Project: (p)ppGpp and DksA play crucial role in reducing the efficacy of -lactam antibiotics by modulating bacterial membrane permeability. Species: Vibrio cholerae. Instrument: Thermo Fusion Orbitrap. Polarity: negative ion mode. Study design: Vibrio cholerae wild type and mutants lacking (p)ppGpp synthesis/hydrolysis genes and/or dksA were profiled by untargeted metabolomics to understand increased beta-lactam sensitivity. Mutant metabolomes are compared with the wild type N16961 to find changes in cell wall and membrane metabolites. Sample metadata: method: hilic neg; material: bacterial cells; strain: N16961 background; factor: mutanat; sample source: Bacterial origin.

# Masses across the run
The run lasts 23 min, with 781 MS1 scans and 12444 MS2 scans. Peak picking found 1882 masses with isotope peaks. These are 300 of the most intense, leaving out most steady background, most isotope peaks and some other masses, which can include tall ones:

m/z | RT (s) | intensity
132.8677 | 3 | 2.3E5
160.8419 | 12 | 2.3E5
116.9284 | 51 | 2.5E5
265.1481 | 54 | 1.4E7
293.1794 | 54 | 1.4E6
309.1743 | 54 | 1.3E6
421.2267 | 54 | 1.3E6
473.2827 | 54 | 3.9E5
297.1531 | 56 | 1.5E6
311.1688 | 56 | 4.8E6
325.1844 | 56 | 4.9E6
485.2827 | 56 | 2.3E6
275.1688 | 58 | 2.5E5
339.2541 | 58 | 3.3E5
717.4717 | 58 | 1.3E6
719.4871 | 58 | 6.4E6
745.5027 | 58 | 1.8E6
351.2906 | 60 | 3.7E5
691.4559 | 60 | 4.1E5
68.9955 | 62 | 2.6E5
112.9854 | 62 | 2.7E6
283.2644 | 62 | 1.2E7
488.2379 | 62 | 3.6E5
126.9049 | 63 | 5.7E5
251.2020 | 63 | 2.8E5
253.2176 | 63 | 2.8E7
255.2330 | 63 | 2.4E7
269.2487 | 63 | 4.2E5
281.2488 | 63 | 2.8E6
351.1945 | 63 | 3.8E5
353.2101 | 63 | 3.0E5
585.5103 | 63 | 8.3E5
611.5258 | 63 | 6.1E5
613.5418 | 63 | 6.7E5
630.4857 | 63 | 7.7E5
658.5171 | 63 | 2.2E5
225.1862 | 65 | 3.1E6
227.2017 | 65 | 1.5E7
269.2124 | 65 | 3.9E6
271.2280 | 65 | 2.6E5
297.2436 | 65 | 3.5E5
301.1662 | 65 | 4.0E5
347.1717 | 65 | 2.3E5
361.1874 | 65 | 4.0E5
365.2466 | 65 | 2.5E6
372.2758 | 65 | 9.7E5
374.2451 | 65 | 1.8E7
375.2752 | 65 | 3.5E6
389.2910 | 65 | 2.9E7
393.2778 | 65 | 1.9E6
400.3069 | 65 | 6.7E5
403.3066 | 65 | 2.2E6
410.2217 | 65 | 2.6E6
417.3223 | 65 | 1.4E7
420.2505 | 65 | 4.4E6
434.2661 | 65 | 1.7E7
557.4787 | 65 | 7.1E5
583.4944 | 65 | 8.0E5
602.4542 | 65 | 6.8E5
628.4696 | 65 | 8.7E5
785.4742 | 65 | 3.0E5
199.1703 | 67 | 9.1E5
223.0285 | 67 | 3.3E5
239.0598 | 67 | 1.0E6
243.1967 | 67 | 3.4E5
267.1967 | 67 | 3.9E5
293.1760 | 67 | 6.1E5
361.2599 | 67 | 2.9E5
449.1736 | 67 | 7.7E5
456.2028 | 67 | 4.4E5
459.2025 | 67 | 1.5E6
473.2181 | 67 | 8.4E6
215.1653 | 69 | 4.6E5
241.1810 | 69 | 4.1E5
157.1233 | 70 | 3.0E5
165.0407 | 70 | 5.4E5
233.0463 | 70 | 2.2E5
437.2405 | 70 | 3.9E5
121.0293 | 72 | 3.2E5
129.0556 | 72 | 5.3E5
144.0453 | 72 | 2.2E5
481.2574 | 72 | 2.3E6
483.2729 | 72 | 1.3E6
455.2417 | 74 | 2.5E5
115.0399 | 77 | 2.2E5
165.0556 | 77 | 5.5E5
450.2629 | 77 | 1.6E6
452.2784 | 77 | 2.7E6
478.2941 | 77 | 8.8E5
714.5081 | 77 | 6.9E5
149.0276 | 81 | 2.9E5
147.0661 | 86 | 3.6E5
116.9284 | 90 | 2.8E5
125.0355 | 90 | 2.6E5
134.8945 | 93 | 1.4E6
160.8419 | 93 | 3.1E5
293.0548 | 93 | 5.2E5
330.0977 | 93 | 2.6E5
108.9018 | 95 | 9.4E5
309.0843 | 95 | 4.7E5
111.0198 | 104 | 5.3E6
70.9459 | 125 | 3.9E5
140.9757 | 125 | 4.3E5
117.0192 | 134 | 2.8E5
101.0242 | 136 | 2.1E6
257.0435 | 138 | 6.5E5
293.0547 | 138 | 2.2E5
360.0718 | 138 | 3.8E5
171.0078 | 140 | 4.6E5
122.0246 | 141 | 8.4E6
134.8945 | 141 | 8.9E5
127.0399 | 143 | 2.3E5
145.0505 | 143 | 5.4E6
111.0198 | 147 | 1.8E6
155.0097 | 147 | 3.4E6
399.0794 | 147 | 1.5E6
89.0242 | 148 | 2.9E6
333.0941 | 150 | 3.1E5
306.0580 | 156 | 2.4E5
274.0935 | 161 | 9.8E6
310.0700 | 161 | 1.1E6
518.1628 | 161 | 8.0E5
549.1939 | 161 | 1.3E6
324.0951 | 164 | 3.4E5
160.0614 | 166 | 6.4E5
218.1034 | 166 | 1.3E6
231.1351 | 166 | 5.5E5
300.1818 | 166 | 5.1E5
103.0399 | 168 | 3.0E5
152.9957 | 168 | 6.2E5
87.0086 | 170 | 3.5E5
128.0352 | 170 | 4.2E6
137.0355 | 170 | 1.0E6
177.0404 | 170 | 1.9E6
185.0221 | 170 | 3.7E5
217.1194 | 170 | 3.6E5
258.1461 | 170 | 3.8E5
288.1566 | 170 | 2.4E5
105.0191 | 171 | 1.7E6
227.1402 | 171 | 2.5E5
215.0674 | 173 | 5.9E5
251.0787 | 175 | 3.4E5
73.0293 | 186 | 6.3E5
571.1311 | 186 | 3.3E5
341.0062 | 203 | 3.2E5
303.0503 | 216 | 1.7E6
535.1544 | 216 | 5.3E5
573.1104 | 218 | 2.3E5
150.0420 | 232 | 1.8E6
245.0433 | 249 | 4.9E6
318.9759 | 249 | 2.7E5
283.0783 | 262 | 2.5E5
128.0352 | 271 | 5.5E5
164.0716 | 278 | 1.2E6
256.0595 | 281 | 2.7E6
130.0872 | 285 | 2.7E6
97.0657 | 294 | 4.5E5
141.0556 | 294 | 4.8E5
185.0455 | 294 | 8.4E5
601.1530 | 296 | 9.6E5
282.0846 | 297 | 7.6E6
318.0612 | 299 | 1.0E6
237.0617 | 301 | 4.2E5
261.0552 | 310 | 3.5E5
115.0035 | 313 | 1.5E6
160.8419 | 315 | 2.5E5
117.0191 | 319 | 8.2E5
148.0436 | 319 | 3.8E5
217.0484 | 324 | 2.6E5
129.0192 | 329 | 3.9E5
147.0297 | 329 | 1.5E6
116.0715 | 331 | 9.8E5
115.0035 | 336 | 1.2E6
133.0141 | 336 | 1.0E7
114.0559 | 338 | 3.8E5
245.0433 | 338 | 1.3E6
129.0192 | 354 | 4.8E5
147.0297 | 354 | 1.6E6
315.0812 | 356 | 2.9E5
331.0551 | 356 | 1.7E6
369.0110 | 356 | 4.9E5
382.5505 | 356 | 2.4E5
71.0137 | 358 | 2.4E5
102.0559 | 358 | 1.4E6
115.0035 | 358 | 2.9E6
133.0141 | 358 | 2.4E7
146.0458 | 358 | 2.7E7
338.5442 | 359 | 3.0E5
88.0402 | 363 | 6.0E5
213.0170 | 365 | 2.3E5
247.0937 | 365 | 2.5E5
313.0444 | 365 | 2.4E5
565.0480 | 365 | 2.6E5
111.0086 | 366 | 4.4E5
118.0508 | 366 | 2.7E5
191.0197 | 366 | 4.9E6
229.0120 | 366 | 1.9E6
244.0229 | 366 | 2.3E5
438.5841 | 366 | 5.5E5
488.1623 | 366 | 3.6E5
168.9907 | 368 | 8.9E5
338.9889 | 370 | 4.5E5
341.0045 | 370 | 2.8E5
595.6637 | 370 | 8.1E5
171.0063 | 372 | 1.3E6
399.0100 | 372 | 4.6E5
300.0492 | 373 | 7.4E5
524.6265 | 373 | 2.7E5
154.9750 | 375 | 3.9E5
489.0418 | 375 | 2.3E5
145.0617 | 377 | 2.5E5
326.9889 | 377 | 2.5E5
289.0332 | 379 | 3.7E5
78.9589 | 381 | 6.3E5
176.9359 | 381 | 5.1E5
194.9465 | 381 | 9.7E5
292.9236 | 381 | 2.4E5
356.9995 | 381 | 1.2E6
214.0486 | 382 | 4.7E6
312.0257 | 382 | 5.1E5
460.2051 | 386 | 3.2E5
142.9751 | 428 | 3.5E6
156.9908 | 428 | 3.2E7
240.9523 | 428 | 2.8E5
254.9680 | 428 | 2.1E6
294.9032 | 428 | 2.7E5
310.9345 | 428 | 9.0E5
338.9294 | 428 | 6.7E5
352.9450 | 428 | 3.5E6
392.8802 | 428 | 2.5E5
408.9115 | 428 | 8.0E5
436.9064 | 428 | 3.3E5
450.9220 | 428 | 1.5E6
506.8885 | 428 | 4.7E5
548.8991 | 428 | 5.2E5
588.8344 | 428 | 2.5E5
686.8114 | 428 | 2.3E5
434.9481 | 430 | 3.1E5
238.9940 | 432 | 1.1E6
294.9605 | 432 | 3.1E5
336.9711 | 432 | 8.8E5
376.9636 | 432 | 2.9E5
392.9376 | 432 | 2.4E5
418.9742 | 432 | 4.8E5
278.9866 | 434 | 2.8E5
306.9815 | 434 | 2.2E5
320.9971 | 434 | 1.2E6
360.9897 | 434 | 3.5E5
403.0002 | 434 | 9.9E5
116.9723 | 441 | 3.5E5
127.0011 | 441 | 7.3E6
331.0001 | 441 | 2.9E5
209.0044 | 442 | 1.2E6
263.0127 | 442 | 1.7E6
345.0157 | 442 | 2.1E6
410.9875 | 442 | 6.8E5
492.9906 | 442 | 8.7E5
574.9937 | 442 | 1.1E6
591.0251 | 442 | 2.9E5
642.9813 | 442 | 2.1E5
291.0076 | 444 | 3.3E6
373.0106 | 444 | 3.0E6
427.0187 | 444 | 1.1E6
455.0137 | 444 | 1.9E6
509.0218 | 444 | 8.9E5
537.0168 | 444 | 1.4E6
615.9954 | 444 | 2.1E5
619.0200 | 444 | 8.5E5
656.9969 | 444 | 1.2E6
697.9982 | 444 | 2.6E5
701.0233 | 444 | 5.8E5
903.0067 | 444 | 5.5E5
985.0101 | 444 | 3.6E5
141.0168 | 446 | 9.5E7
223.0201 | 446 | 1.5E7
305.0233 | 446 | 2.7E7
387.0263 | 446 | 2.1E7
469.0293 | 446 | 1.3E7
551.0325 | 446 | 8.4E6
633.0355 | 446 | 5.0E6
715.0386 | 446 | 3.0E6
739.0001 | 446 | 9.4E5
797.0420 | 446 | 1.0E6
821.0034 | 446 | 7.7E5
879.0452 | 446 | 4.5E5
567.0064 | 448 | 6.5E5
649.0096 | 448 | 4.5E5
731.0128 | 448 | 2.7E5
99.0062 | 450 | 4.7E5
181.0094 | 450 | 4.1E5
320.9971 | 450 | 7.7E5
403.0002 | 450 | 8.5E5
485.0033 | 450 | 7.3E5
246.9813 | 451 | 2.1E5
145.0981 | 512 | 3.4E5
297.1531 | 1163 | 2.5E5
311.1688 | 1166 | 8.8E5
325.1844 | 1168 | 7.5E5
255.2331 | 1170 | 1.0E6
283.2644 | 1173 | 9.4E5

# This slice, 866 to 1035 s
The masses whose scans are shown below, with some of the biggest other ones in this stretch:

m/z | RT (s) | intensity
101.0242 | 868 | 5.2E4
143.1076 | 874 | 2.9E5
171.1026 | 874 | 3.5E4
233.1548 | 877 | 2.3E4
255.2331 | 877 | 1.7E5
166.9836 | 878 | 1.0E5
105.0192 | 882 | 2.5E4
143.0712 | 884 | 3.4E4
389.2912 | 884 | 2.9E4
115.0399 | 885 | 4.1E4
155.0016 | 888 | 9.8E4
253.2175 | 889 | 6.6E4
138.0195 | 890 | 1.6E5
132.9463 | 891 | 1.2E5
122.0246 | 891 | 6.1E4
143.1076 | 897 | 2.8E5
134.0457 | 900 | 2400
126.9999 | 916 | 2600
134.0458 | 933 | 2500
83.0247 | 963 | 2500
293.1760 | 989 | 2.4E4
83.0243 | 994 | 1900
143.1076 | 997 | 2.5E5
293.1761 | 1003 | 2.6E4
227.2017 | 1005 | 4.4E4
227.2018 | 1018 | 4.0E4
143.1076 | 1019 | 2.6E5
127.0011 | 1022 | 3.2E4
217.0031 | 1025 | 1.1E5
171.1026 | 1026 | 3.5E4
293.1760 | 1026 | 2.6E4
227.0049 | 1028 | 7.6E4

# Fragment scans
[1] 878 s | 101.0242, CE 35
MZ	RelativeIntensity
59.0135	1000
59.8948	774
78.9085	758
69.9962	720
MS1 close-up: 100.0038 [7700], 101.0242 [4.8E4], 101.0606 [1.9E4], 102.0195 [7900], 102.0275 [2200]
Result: The ion is C4H5O3-. A better scan would help confirm this. Much of the strong signal is not assigned to this ion.

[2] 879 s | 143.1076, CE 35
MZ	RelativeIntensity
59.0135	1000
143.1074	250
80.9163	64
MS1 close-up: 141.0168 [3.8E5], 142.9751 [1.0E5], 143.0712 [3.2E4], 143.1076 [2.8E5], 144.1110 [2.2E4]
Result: C8H15O2-; most likely C8H16O2 as [M-H]-. No structure assigned.
Peaks: 59.0135 = C2H3O2- (C6H12 lost); 143.1074 = precursor
Chance of each structure for C8H16O2 [M-H]-: Hexyl acetate, CCCCCCOC(C)=O, p=25%; something else, p=75%

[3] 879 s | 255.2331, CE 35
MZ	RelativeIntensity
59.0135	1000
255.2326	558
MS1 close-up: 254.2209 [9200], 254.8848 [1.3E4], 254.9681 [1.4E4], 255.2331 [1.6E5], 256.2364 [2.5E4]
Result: C16H31O2-; most likely C16H32O2 as [M-H]-. No structure assigned. A better scan would help confirm this.
Peaks: 59.0135 = C2H3O2-; 255.2326 = precursor
Chance of each structure for C16H32O2 [M-H]-: Tetradecyl acetate, CCCCCCCCCCCCCCOC(C)=O, p=22%; tetradecan-2-yl acetate, CCCCCCCCCCCCC(C)OC(C)=O, p=3%; something else, p=75%

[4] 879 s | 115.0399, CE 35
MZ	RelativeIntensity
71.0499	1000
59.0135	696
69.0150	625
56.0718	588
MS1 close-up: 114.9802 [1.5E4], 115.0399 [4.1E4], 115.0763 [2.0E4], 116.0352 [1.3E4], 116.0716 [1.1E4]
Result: Ion formula probably C5H7O3-. The spectrum may be mixed.
Peaks: 59.0135 = C2H3O2- (C3H4O lost); 71.0499 = C4H7O- (CO2 lost)
Chance of each structure for C5H8O3 [M-H]-: 5-oxopentanoate, O=CCCCC(=O)O, p=25%; 4-hydroxypent-2-enoic acid, CC(O)C=CC(=O)O, p=5%; something else, p=70%

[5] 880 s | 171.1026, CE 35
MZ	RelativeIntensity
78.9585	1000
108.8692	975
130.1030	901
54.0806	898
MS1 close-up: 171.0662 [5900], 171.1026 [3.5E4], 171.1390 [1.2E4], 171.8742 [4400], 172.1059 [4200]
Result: Ion formula probably C9H15O3-. A better scan would help confirm this. Much of the strong signal is not assigned to this ion.

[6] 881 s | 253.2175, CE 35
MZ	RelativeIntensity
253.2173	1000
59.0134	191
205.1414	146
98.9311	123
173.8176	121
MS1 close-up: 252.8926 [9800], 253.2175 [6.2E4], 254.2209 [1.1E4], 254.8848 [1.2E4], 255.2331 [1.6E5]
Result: Ion formula probably C16H29O2-.

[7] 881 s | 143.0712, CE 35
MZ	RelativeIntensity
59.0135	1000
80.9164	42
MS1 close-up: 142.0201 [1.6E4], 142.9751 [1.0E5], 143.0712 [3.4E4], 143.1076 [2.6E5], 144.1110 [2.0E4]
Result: C7H11O3-; most likely C7H12O3 as [M-H]-. No structure assigned. The spectrum may be mixed.
Peaks: 59.0135 = C2H3O2- (C5H8O lost)

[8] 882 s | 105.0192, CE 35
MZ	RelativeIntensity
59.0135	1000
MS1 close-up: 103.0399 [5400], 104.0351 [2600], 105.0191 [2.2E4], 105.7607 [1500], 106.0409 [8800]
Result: Ion formula probably C3H5O4-.
Peaks: 59.0135 = C2H3O2- (CH2O2 lost)

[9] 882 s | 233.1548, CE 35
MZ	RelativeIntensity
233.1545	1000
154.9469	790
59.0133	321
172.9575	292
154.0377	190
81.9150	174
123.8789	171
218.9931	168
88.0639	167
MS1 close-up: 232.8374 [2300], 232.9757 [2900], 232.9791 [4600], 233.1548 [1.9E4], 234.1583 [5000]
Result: Ion formula probably C15H21O2-. A better scan would help confirm this. Much of the strong signal is not assigned to this ion.

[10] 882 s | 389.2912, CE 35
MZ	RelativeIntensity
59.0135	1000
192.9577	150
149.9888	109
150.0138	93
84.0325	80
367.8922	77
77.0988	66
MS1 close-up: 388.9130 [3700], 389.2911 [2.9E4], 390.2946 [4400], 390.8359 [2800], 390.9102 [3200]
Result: Ion formula probably C21H41O6-.
Peaks: 59.0135 = C2H3O2-

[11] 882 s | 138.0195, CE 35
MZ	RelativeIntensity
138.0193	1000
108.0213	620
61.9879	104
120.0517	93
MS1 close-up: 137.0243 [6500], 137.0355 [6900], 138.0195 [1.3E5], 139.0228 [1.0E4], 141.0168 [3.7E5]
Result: Ion formula probably C6H4NO3-.

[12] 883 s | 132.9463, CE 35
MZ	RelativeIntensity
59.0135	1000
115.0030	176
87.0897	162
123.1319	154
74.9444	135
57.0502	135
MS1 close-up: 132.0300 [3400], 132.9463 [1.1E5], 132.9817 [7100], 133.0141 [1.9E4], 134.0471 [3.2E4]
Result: No confident formula. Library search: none.

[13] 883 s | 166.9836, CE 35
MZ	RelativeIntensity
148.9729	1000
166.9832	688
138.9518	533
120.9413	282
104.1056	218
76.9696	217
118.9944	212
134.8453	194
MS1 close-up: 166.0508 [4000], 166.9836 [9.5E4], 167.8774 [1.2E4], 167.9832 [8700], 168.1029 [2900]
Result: Reads as inorganic or metal-containing ion.

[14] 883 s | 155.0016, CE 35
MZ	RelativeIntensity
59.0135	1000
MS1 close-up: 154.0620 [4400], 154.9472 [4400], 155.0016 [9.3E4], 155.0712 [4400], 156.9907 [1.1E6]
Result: Ion formula probably C3H7O5S-. This spectrum alone may not be enough to confirm it.
Peaks: 59.0135 = C2H3O2- (CH4O3S lost)
Chance of each structure for C3H8O5S [M-H]-: LLQ, O=S(=O)(O)CC(O)CO, p=45%; 2,2-dihydroxypropane-1-sulfonic acid, CC(O)(O)CS(=O)(=O)O, p=3%; something else, p=52%

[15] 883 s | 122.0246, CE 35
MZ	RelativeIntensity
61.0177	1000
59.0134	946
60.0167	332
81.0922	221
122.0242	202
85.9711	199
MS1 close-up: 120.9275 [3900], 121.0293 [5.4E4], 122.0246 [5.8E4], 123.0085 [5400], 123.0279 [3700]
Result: Ion formula probably C6H4NO2-. A better scan would help confirm this.

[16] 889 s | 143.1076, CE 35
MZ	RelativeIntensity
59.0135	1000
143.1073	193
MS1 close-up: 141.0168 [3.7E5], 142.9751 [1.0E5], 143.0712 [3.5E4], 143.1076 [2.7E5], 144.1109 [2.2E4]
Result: The ion is C8H15O2-.
Peaks: 59.0135 = C2H3O2- (C6H12 lost); 143.1073 = precursor

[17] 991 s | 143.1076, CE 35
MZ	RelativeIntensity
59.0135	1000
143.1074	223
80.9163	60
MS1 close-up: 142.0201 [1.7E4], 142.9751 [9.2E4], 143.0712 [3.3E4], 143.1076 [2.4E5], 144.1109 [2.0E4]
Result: C8H15O2-; most likely C8H16O2 as [M-H]-. No structure assigned.
Peaks: 59.0135 = C2H3O2- (C6H12 lost); 143.1074 = precursor
Chance of each structure for C8H16O2 [M-H]-: Hexyl acetate, CCCCCCOC(C)=O, p=24%; something else, p=76%

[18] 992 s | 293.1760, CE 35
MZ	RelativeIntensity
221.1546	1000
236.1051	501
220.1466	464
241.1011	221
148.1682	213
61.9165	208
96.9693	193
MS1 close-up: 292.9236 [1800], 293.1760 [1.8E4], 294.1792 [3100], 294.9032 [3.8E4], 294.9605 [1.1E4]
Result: The ion is C17H25O4-.
Peaks: 220.1466 = C14H20O2-•; 221.1546 = C14H21O2- (C3H4O2 lost); 236.1051 = C13H16O4-•

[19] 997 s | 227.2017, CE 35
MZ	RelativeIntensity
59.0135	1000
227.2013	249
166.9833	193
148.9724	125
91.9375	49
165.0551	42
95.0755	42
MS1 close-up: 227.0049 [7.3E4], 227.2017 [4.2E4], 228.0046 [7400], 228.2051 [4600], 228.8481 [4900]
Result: C14H27O2-; most likely C14H28O2 as [M-H]-. No structure assigned. Likely class: Fatty Acyls.
Peaks: 59.0135 = C2H3O2-; 227.2013 = precursor
Chance of each structure for C14H28O2 [M-H]-: Dodecyl acetate, CCCCCCCCCCCCOC(C)=O, p=11%; Myristic acid, CCCCCCCCCCCCCC(=O)O, p=10%; something else, p=79%

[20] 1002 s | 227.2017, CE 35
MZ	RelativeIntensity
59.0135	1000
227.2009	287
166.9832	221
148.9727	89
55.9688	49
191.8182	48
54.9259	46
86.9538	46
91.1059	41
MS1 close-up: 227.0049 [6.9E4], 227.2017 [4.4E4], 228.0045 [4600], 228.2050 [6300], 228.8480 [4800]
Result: C14H27O2-; most likely C14H28O2 as [M-H]-. No structure assigned. Likely class: Fatty Acyls.
Peaks: 59.0135 = C2H3O2-; 227.2009 = precursor
Chance of each structure for C14H28O2 [M-H]-: Dodecyl acetate, CCCCCCCCCCCCOC(C)=O, p=11%; Myristic acid, CCCCCCCCCCCCCC(=O)O, p=10%; something else, p=79%

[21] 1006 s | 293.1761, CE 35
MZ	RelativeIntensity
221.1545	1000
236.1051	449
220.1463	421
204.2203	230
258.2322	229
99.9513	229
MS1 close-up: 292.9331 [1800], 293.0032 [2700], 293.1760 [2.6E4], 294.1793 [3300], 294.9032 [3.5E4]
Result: The ion is C17H25O4-.
Peaks: 220.1463 = C14H20O2-•; 221.1545 = C14H21O2- (C3H4O2 lost); 236.1051 = C13H16O4-•

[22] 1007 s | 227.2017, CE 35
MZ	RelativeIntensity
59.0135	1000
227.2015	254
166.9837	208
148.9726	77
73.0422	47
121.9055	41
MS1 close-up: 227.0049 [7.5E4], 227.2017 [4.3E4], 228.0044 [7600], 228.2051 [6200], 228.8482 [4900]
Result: C14H27O2-; most likely C14H28O2 as [M-H]-. No structure assigned. Likely class: Fatty Acyls.
Peaks: 59.0135 = C2H3O2-; 227.2015 = precursor
Chance of each structure for C14H28O2 [M-H]-: Dodecyl acetate, CCCCCCCCCCCCOC(C)=O, p=11%; Myristic acid, CCCCCCCCCCCCCC(=O)O, p=10%; something else, p=79%

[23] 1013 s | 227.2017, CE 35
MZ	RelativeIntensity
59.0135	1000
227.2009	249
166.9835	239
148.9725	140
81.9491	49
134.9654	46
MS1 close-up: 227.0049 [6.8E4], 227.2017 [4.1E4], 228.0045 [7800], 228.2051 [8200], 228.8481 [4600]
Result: C14H27O2-; most likely C14H28O2 as [M-H]-. No structure assigned. Likely class: Fatty Acyls.
Peaks: 59.0135 = C2H3O2-; 227.2009 = precursor
Chance of each structure for C14H28O2 [M-H]-: Dodecyl acetate, CCCCCCCCCCCCOC(C)=O, p=11%; Myristic acid, CCCCCCCCCCCCCC(=O)O, p=10%; something else, p=79%

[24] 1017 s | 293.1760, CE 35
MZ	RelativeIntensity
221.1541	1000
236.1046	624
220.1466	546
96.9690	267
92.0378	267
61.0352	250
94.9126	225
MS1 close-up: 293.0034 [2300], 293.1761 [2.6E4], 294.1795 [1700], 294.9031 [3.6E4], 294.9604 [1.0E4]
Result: The ion is C17H25O4-.
Peaks: 220.1466 = C14H20O2-•; 221.1541 = C14H21O2- (C3H4O2 lost); 236.1046 = C13H16O4-•

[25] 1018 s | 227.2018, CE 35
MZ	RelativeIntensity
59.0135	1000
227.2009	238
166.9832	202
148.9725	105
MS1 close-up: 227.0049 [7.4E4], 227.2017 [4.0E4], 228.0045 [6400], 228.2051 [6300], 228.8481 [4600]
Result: C14H27O2-; most likely C14H28O2 as [M-H]-. No structure assigned. Likely class: Fatty Acyls.
Peaks: 59.0135 = C2H3O2-; 227.2009 = precursor
Chance of each structure for C14H28O2 [M-H]-: Dodecyl acetate, CCCCCCCCCCCCOC(C)=O, p=11%; Myristic acid, CCCCCCCCCCCCCC(=O)O, p=10%; something else, p=79%

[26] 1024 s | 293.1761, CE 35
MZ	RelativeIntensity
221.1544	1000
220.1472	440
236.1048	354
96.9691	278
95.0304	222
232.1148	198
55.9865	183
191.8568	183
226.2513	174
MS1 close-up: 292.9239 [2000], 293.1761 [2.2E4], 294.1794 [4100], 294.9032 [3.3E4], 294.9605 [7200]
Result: The ion is C17H25O4-. A better scan would help confirm this.

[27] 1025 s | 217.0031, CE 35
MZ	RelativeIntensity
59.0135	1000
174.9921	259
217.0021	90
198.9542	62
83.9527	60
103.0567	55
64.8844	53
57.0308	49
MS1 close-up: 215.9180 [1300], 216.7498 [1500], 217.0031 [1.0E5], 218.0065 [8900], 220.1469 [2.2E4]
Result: Precursor loses C2H2O to 174.9921. Candidate ion formulas, none certain: C4H11O6P2-, score 0.18. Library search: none.

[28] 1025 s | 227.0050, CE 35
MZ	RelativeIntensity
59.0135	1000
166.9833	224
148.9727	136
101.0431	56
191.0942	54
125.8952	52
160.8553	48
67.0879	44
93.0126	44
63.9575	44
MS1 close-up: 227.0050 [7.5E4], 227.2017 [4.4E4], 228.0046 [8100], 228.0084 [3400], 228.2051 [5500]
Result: Precursor loses C2H4O2 to 166.9833. Candidate ion formulas, none certain: C6H11O5S2-, score 0.42. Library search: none.

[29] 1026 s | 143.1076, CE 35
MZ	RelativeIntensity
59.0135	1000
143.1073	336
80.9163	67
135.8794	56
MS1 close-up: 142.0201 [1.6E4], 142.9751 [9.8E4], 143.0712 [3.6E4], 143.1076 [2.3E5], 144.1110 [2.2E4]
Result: C8H15O2-; most likely C8H16O2 as [M-H]-. No structure assigned.
Peaks: 59.0135 = C2H3O2- (C6H12 lost); 143.1073 = precursor
Chance of each structure for C8H16O2 [M-H]-: Hexyl acetate, CCCCCCOC(C)=O, p=25%; something else, p=75%

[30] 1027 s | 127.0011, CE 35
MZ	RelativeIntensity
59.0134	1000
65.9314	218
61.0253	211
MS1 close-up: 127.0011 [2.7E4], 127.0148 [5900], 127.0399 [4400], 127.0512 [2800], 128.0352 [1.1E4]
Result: Ion formula probably C3H4NaO4-. This ion alone may not settle the call.
Peaks: 59.0134 = C2H3O2- (CHNaO2 lost)

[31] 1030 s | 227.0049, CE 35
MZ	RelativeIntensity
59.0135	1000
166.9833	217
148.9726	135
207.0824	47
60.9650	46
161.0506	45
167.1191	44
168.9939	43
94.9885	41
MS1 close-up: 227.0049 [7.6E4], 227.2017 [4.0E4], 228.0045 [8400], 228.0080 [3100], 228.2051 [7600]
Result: Precursor loses C2H4O2 to 166.9833. No confident formula. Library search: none.

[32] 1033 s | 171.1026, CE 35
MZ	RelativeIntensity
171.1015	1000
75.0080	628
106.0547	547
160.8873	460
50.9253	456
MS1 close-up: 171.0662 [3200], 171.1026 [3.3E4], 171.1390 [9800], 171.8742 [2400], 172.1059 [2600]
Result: The ion is C9H15O3-.

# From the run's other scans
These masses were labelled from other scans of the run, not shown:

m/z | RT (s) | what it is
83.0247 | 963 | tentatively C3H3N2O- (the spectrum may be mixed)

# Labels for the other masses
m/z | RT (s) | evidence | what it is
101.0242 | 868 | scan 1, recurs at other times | probably C4H5O3- (the spectrum may be mixed) (perhaps background, or a peak's tail)
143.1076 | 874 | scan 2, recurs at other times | probably C8H16O2 [M-H]- (perhaps background, or a peak's tail)
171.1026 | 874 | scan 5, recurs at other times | tentatively C9H15O3- (the spectrum may be mixed) (perhaps background, or a peak's tail)
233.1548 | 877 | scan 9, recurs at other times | tentatively C15H21O2- (the spectrum may be mixed) (perhaps background, or a peak's tail)
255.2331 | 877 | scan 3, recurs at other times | probably C16H32O2 [M-H]- (perhaps background, or a peak's tail)
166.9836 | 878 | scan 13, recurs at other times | probably an inorganic or metal-containing ion (perhaps background, or a peak's tail)
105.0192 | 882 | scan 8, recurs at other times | tentatively C3H5O4- (perhaps background, or a peak's tail)
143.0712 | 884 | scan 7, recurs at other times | probably C7H12O3 [M-H]- (the spectrum may be mixed) (perhaps background, or a peak's tail)
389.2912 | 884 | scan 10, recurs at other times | tentatively C21H41O6- (perhaps background, or a peak's tail)
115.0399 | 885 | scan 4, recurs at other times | tentatively C5H7O3- (the spectrum may be mixed) (perhaps background, or a peak's tail)
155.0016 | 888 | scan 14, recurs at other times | tentatively C3H7O5S- (perhaps background, or a peak's tail)
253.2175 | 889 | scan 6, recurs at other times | tentatively C16H29O2- (perhaps background, or a peak's tail)
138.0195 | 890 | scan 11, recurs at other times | tentatively C6H4NO3- (perhaps background, or a peak's tail)
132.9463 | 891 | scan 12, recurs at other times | unknown (perhaps background, or a peak's tail)
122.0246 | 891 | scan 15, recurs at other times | tentatively C6H4NO2- (perhaps background, or a peak's tail)
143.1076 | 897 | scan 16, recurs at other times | C8H15O2- (perhaps background, or a peak's tail)
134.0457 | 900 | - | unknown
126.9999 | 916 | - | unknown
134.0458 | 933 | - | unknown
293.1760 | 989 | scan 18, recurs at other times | C17H25O4- (perhaps background, or a peak's tail)
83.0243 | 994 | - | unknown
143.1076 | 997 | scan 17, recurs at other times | probably C8H16O2 [M-H]- (perhaps background, or a peak's tail)
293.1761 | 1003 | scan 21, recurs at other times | C17H25O4- (perhaps background, or a peak's tail)
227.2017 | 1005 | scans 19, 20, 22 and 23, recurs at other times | probably C14H28O2 [M-H]- (perhaps background, or a peak's tail)
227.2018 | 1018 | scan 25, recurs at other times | probably C14H28O2 [M-H]- (perhaps background, or a peak's tail)
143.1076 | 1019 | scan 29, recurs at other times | probably C8H16O2 [M-H]- (perhaps background, or a peak's tail)
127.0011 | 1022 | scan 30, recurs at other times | tentatively C3H4NaO4- (perhaps background, or a peak's tail)
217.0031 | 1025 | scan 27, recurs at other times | unknown (perhaps background, or a peak's tail)
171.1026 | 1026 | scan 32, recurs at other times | probably C9H15O3- (perhaps background, or a peak's tail)
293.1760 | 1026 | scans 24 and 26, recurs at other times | C17H25O4- (perhaps background, or a peak's tail)
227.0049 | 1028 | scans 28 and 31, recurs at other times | unknown (perhaps background, or a peak's tail)